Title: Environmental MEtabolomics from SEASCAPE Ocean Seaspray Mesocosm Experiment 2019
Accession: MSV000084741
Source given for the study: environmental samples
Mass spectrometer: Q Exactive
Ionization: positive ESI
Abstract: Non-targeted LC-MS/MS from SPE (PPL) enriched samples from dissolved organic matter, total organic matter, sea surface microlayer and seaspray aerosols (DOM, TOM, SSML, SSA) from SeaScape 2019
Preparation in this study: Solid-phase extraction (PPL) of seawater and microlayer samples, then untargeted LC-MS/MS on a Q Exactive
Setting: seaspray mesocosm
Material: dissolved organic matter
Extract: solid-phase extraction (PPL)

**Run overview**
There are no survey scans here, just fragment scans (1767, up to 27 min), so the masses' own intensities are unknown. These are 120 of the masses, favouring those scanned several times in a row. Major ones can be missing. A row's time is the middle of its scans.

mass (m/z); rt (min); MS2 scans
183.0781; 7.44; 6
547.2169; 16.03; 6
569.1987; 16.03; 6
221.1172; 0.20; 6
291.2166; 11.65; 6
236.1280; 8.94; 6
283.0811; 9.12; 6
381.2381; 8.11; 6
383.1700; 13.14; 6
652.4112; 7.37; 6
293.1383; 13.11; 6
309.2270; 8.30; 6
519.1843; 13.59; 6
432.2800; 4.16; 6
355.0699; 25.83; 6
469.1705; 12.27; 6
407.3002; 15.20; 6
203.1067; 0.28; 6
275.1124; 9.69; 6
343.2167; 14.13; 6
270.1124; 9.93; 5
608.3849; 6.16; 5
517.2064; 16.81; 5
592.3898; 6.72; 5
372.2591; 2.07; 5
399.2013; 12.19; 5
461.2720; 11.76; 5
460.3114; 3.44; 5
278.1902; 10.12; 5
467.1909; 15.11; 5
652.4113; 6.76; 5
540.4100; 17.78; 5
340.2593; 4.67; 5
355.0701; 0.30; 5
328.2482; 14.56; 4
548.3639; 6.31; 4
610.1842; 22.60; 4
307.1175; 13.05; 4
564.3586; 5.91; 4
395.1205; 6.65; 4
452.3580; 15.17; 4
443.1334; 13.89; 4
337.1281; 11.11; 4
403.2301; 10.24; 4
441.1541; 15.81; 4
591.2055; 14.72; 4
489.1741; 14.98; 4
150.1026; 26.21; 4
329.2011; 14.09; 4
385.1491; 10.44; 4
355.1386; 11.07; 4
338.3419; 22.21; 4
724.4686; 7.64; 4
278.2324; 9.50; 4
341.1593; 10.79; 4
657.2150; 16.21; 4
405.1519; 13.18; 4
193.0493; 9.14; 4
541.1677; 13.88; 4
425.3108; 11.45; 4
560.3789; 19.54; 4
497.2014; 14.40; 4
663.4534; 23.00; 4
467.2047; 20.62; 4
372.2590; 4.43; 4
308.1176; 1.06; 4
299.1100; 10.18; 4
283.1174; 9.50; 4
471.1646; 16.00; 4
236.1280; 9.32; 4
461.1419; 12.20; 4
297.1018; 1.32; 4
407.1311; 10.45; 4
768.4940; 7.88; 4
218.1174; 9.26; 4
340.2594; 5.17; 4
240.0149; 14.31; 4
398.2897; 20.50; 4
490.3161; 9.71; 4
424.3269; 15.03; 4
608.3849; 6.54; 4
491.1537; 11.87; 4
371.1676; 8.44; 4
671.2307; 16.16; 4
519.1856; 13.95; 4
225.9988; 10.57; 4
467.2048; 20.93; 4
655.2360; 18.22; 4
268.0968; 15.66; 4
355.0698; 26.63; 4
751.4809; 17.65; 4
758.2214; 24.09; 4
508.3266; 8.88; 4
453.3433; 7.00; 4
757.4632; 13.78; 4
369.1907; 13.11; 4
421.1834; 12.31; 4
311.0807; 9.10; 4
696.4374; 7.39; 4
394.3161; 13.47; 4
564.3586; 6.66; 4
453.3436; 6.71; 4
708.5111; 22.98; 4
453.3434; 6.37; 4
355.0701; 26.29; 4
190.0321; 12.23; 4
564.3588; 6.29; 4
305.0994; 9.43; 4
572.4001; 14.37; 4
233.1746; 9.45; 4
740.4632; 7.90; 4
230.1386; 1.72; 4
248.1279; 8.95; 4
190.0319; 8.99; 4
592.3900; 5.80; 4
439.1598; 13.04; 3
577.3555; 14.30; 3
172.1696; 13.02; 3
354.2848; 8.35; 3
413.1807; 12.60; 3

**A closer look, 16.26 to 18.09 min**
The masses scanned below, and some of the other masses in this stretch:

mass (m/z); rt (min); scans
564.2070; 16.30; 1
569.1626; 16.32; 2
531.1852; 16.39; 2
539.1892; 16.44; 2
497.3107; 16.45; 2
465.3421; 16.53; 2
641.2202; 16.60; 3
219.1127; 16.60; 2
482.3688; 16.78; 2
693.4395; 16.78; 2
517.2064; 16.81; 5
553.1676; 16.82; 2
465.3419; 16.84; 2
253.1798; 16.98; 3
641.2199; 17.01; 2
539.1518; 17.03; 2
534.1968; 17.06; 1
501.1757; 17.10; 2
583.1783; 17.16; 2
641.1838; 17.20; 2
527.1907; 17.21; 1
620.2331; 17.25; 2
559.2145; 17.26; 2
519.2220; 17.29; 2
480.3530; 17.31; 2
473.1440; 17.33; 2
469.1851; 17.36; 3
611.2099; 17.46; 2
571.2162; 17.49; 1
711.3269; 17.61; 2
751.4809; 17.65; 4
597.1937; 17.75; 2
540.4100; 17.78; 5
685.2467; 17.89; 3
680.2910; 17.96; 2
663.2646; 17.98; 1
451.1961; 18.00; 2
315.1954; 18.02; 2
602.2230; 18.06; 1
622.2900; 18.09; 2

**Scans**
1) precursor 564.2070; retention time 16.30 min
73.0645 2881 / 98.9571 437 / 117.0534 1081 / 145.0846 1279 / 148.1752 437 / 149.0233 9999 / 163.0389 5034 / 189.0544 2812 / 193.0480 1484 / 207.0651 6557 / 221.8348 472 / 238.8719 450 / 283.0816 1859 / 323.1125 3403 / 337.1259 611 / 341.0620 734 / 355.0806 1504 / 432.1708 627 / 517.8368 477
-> Ion C27H34NO12+, likely [M+NH4]+ of C27H30O12; structure open. (p = 0.99).
Peaks:
73.0645 = C4H9O+
149.0233 = C8H5O3+
163.0389 = C9H7O3+
189.0544 = C11H9O3+
207.0651 = C11H11O4+
283.0816 = C13H15O7+
323.1125 = C16H19O7+
355.0806 = C19H15O7+

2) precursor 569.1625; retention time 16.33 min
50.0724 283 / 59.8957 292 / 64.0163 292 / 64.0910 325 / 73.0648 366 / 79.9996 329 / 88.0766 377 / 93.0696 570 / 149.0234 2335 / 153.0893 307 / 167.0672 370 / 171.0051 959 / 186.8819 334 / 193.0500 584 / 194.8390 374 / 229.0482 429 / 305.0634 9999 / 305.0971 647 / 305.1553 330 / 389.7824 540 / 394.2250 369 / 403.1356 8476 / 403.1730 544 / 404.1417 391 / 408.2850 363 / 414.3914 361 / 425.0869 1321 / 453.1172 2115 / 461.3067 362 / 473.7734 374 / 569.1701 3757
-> Elutes with scan 1, and together they fit one molecule, C27H30O12, as [M+NH4]+ there and [M+Na]+ here. The ion is then C27H30NaO12+.
Peaks:
93.0696 = C7H9+
149.0234 = C8H5O3+
193.0500 = C10H9O4+
229.0482 = C13H9O4+
305.0634 = C13H14NaO7+
403.1356 = C19H24NaO8+
425.0869 = C22H17O9+
453.1172 = C24H21O9+

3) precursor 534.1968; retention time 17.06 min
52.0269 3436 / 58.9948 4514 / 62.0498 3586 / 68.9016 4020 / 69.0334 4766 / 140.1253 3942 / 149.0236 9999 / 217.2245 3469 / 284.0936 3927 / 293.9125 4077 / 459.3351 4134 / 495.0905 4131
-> Composition C26H32NO11+; not identified further. This scan alone may not settle the call.

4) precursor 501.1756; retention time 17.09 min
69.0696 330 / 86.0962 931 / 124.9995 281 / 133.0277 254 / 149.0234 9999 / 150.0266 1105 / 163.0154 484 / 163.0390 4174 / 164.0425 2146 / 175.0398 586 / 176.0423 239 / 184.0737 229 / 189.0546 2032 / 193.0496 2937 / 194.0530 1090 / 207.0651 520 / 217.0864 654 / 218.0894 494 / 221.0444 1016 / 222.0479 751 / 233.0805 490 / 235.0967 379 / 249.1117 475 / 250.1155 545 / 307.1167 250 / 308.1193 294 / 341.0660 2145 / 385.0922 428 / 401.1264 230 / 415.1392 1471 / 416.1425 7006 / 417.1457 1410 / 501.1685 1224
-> Best ion formula, uncertain: C26H29O10+. (p = 0.51).
Peaks:
149.0234 = C8H5O3+
163.0390 = C9H7O3+
189.0546 = C11H9O3+
193.0496 = C10H9O4+
207.0651 = C11H11O4+
217.0864 = C13H13O3+
221.0444 = C11H9O5+
233.0805 = C13H13O4+
249.1117 = C14H17O4+
341.0660 = C18H13O7+
385.0922 = C20H17O8+
415.1392 = C22H23O8+

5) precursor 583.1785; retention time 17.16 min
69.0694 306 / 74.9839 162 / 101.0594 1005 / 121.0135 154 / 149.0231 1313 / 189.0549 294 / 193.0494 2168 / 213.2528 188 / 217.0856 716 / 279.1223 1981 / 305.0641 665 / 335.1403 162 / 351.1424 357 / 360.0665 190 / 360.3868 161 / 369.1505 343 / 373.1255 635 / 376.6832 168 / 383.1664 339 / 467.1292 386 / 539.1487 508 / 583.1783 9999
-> Ion C28H32NaO12+, likely [M+Na]+ of C28H32O12; structure open. (p = 0.87).
Peaks:
69.0694 = C5H9+
74.9839 = C3NaO+
101.0594 = C5H9O2+
121.0135 = C3H5O5+
149.0231 = C8H5O3+
189.0549 = C11H9O3+
193.0494 = C10H9O4+
217.0856 = C13H13O3+
279.1223 = C15H19O5+
305.0641 = C15H13O7+
335.1403 = C23H20NaO+
351.1424 = C18H23O7+
369.1505 = C16H26NaO8+
373.1255 = C18H22NaO7+
467.1292 = C23H24NaO9+
583.1783 = C28H32NaO12+ (precursor)

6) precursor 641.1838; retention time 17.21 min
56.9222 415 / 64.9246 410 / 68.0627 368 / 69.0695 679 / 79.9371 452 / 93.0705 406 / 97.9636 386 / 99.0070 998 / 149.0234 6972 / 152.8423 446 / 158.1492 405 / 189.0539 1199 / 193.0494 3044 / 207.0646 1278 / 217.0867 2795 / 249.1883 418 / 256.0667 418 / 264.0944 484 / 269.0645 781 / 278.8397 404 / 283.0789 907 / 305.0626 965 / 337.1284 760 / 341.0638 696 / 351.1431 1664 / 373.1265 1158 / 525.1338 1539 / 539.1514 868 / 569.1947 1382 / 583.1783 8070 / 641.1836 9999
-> Ion C30H34NaO14+, likely [M+Na]+ of C30H34O14; structure open. (p = 0.81).
Peaks:
69.0695 = C5H9+
93.0705 = C7H9+
99.0070 = C4H3O3+
149.0234 = C8H5O3+
189.0539 = C11H9O3+
193.0494 = C10H9O4+
207.0646 = C11H11O4+
269.0645 = C12H13O7+
283.0789 = C11H16NaO7+
305.0626 = C13H14NaO7+
337.1284 = C17H21O7+
341.0638 = C16H14NaO7+
351.1431 = C18H23O7+
539.1514 = C26H28NaO11+
641.1836 = C30H34NaO14+ (precursor)

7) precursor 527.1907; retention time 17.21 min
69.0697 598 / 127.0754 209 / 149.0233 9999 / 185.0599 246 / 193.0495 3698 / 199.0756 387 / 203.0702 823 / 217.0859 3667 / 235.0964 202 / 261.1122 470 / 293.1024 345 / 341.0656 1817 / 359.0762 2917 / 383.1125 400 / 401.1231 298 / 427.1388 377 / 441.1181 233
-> Best ion formula, uncertain: C28H31O10+. (p = 0.69).
Peaks:
69.0697 = C5H9+
149.0233 = C8H5O3+
193.0495 = C10H9O4+
203.0702 = C12H11O3+
217.0859 = C13H13O3+
261.1122 = C15H17O4+
341.0656 = C18H13O7+
359.0762 = C18H15O8+
383.1125 = C21H19O7+

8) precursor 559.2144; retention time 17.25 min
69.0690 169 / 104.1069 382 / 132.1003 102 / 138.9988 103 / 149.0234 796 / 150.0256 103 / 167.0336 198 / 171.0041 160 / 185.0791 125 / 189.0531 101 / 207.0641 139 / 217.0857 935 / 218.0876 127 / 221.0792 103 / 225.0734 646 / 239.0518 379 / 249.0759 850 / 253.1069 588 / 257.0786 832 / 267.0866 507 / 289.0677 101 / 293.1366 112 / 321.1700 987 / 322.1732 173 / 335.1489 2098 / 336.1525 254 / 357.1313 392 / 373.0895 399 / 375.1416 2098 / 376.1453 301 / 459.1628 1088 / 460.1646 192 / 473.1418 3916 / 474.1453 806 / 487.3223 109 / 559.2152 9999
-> Ion C27H36NaO11+, likely [M+Na]+ of C27H36O11; structure open. (p = 0.86).
Peaks:
69.0690 = C5H9+
149.0234 = C8H5O3+
167.0336 = C8H7O4+
217.0857 = C13H13O3+
225.0734 = C9H14NaO5+
239.0518 = C9H12NaO6+
249.0759 = C13H13O5+
253.1069 = C13H17O5+
257.0786 = C13H14NaO4+
267.0866 = C13H15O6+
321.1700 = C18H25O5+
335.1489 = C18H23O6+
357.1313 = C18H22NaO6+
373.0895 = C17H18NaO8+
375.1416 = C18H24NaO7+
473.1418 = C22H26NaO10+
559.2152 = C27H36NaO11+ (precursor)

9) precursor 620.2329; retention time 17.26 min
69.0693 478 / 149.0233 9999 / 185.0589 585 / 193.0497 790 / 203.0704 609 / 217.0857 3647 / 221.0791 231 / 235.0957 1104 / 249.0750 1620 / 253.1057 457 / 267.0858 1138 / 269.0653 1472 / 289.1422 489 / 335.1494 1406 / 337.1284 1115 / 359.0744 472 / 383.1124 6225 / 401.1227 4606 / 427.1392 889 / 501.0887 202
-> Ion C30H38NO13+, likely [M+NH4]+ of C30H34O13; structure open. (p = 0.88).
Peaks:
69.0693 = C5H9+
149.0233 = C8H5O3+
185.0589 = C12H9O2+
193.0497 = C10H9O4+
203.0704 = C12H11O3+
217.0857 = C13H13O3+
235.0957 = C13H15O4+
249.0750 = C13H13O5+
267.0858 = C13H15O6+
269.0653 = C12H13O7+
289.1422 = C17H21O4+
335.1494 = C18H23O6+
337.1284 = C17H21O7+
359.0744 = C18H15O8+
383.1124 = C21H19O7+
401.1227 = C21H21O8+
427.1392 = C23H23O8+

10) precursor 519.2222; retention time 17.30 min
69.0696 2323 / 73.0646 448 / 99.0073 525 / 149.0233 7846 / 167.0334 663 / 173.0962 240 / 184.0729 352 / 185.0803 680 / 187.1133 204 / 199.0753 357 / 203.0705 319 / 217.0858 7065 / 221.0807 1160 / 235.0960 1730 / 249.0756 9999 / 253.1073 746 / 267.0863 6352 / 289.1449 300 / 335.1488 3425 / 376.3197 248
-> Elutes with scan 8, and the two masses fit one molecule, C27H36O11, as [M+Na]+ there and [M+H-H2O]+ here. Going by this scan only: Tentative formulas, best first: C27H35O10+ 0.90. If C27H35O10+: assigned ions: 335.1488 C18H23O6+, 267.0863 C13H15O6+, 253.1073 C13H17O5+, 249.0756 C13H13O5+, 235.0960 C13H15O4+, 221.0807 C12H13O4+, 217.0858 C13H13O3+, 185.0803 C9H13O4+, 167.0334 C8H7O4+, 149.0233 C8H5O3+, 99.0073 C4H3O3+, 73.0646 C4H9O+, 69.0696 C5H9+.

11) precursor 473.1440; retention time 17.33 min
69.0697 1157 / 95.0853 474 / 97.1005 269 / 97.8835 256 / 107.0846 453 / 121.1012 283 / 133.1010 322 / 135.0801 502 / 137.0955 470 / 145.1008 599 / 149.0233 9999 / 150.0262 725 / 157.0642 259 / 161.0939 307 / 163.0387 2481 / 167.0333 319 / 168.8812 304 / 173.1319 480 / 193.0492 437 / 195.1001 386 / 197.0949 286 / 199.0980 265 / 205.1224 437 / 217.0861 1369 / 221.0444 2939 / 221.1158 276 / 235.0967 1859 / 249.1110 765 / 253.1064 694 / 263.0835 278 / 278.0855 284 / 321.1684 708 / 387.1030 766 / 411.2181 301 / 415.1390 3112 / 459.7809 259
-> Best ion formula, uncertain: C24H25O10+. (p = 0.72).
Peaks:
69.0697 = C5H9+
95.0853 = C7H11+
107.0846 = C8H11+
135.0801 = C9H11O+
137.0955 = C9H13O+
145.1008 = C11H13+
149.0233 = C8H5O3+
163.0387 = C9H7O3+
173.1319 = C13H17+
193.0492 = C10H9O4+
205.1224 = C13H17O2+
217.0861 = C13H13O3+
221.0444 = C11H9O5+
235.0967 = C13H15O4+
249.1110 = C14H17O4+
253.1064 = C13H17O5+
415.1390 = C22H23O8+

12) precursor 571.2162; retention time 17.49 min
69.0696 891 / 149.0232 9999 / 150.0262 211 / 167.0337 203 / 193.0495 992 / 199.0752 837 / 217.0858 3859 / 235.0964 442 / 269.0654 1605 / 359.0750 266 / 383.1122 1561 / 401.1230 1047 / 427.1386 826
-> Best ion formula, uncertain: C30H35O11+. (p = 0.51).
Peaks:
69.0696 = C5H9+
149.0232 = C8H5O3+
193.0495 = C10H9O4+
199.0752 = C13H11O2+
217.0858 = C13H13O3+
235.0964 = C13H15O4+
269.0654 = C12H13O7+
383.1122 = C21H19O7+
401.1230 = C21H21O8+
427.1386 = C23H23O8+

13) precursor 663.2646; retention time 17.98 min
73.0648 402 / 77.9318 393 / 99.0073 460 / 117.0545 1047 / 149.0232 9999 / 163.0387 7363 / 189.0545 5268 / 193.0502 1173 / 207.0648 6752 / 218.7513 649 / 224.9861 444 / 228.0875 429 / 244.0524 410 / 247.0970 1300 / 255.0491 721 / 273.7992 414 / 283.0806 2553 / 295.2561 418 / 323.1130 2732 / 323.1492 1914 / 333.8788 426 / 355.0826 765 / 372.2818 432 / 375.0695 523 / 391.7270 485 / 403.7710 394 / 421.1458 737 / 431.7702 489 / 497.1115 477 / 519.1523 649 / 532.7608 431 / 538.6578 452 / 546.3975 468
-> Best ion formula, uncertain: C33H43O14+. (p = 0.58).
Peaks:
73.0648 = C4H9O+
99.0073 = C4H3O3+
117.0545 = C5H9O3+
149.0232 = C8H5O3+
163.0387 = C9H7O3+
189.0545 = C11H9O3+
193.0502 = C10H9O4+
207.0648 = C11H11O4+
247.0970 = C14H15O4+
255.0491 = C11H11O7+
283.0806 = C13H15O7+
323.1130 = C16H19O7+
323.1492 = C17H23O6+
375.0695 = C18H15O9+

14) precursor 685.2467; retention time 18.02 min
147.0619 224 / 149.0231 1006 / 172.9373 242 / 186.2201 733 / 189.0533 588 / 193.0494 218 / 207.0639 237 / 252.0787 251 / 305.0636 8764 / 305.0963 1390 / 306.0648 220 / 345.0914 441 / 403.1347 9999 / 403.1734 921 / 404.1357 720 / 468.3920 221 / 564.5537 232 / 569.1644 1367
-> Ion C33H42NaO14+, likely [M+Na]+ of C33H42O14; structure open. (p = 0.83).
Peaks:
149.0231 = C8H5O3+
305.0636 = C13H14NaO7+
305.0963 = C23H13O+
345.0914 = C25H13O2+
403.1347 = C19H24NaO8+

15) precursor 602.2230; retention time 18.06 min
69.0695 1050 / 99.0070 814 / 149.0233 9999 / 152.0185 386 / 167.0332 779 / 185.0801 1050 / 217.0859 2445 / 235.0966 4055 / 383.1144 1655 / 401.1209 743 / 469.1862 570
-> Ion C30H36NO12+, likely [M+NH4]+ of C30H32O12; structure open. (p = 0.97). Likely class: Carboxylic acids and derivatives.
Structure candidates for C30H32O12 [M+NH4]+, most likely first:
0.12 CC(C)(COC(=O)C=CC(=O)O)COC(=O)c1ccc(C(=O)OCC(C)(C)COC(=O)c2ccc(C(=O)O)cc2)cc1 (in silico)
0.88 not listed
Peaks:
69.0695 = C5H9+
99.0070 = C4H3O3+
149.0233 = C8H5O3+
167.0332 = C8H7O4+
185.0801 = C9H13O4+
217.0859 = C13H13O3+
235.0966 = C13H15O4+
469.1862 = C26H29O8+

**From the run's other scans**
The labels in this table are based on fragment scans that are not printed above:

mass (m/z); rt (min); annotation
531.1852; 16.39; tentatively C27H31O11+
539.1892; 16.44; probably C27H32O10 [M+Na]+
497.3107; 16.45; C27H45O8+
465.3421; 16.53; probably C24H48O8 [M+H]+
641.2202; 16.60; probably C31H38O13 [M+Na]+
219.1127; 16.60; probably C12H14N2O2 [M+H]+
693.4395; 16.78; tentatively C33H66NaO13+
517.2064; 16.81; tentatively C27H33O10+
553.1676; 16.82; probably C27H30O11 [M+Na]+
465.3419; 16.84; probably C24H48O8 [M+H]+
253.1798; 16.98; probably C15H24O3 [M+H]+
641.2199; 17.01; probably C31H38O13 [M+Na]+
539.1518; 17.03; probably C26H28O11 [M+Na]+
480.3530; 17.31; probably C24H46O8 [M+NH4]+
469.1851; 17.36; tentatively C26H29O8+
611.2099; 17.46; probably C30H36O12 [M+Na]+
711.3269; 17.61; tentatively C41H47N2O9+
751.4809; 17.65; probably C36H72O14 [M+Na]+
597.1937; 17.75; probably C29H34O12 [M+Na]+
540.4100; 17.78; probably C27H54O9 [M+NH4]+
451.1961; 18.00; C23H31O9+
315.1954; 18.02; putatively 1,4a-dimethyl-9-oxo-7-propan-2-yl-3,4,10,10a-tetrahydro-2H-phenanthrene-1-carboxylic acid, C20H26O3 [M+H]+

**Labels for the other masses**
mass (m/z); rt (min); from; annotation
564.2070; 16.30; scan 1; probably C27H30O12 [M+NH4]+
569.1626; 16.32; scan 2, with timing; probably [M+Na]+ of the molecule that gives 564.2070 (C27H30O12)
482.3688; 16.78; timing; probably [M+NH4]+ of the molecule that gives 465.3419 (C24H48O8)
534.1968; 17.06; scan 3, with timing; probably [M+NH4]+ of the molecule that gives 539.1518 (C26H28O11)
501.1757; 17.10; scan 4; tentatively C26H29O10+
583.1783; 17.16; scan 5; probably C28H32O12 [M+Na]+
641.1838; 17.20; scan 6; probably C30H34O14 [M+Na]+
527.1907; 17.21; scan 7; tentatively C28H31O10+
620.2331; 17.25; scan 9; probably C30H34O13 [M+NH4]+
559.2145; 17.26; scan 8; probably C27H36O11 [M+Na]+
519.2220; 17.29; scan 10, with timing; probably [M+H-H2O]+ of the molecule that gives 559.2145 (C27H36O11)
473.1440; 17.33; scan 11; tentatively C24H25O10+
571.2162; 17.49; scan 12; tentatively C30H35O11+
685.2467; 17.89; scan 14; probably C33H42O14 [M+Na]+
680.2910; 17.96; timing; probably [M+NH4]+ of the molecule that gives 685.2467 (C33H42O14)
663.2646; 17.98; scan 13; tentatively C33H43O14+
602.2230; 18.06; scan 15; probably C30H32O12 [M+NH4]+
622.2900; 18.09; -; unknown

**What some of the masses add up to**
- At 16.30 min, 2 masses probably come from one molecule, C27H30O12: 564.2070 [M+NH4]+ and 569.1626 [M+Na]+.
- At 16.84 min, 2 masses probably come from one molecule, C24H48O8: 465.3419 [M+H]+ and 482.3688 [M+NH4]+.
- At 17.03 min, 2 masses probably come from one molecule, C26H28O11: 539.1518 [M+Na]+ and 534.1968 [M+NH4]+.
- At 17.26 min, 2 masses probably come from one molecule, C27H36O11: 559.2145 [M+Na]+ and 519.2220 [M+H-H2O]+.
- At 17.89 min, 2 masses probably come from one molecule, C33H42O14: 685.2467 [M+Na]+ and 680.2910 [M+NH4]+.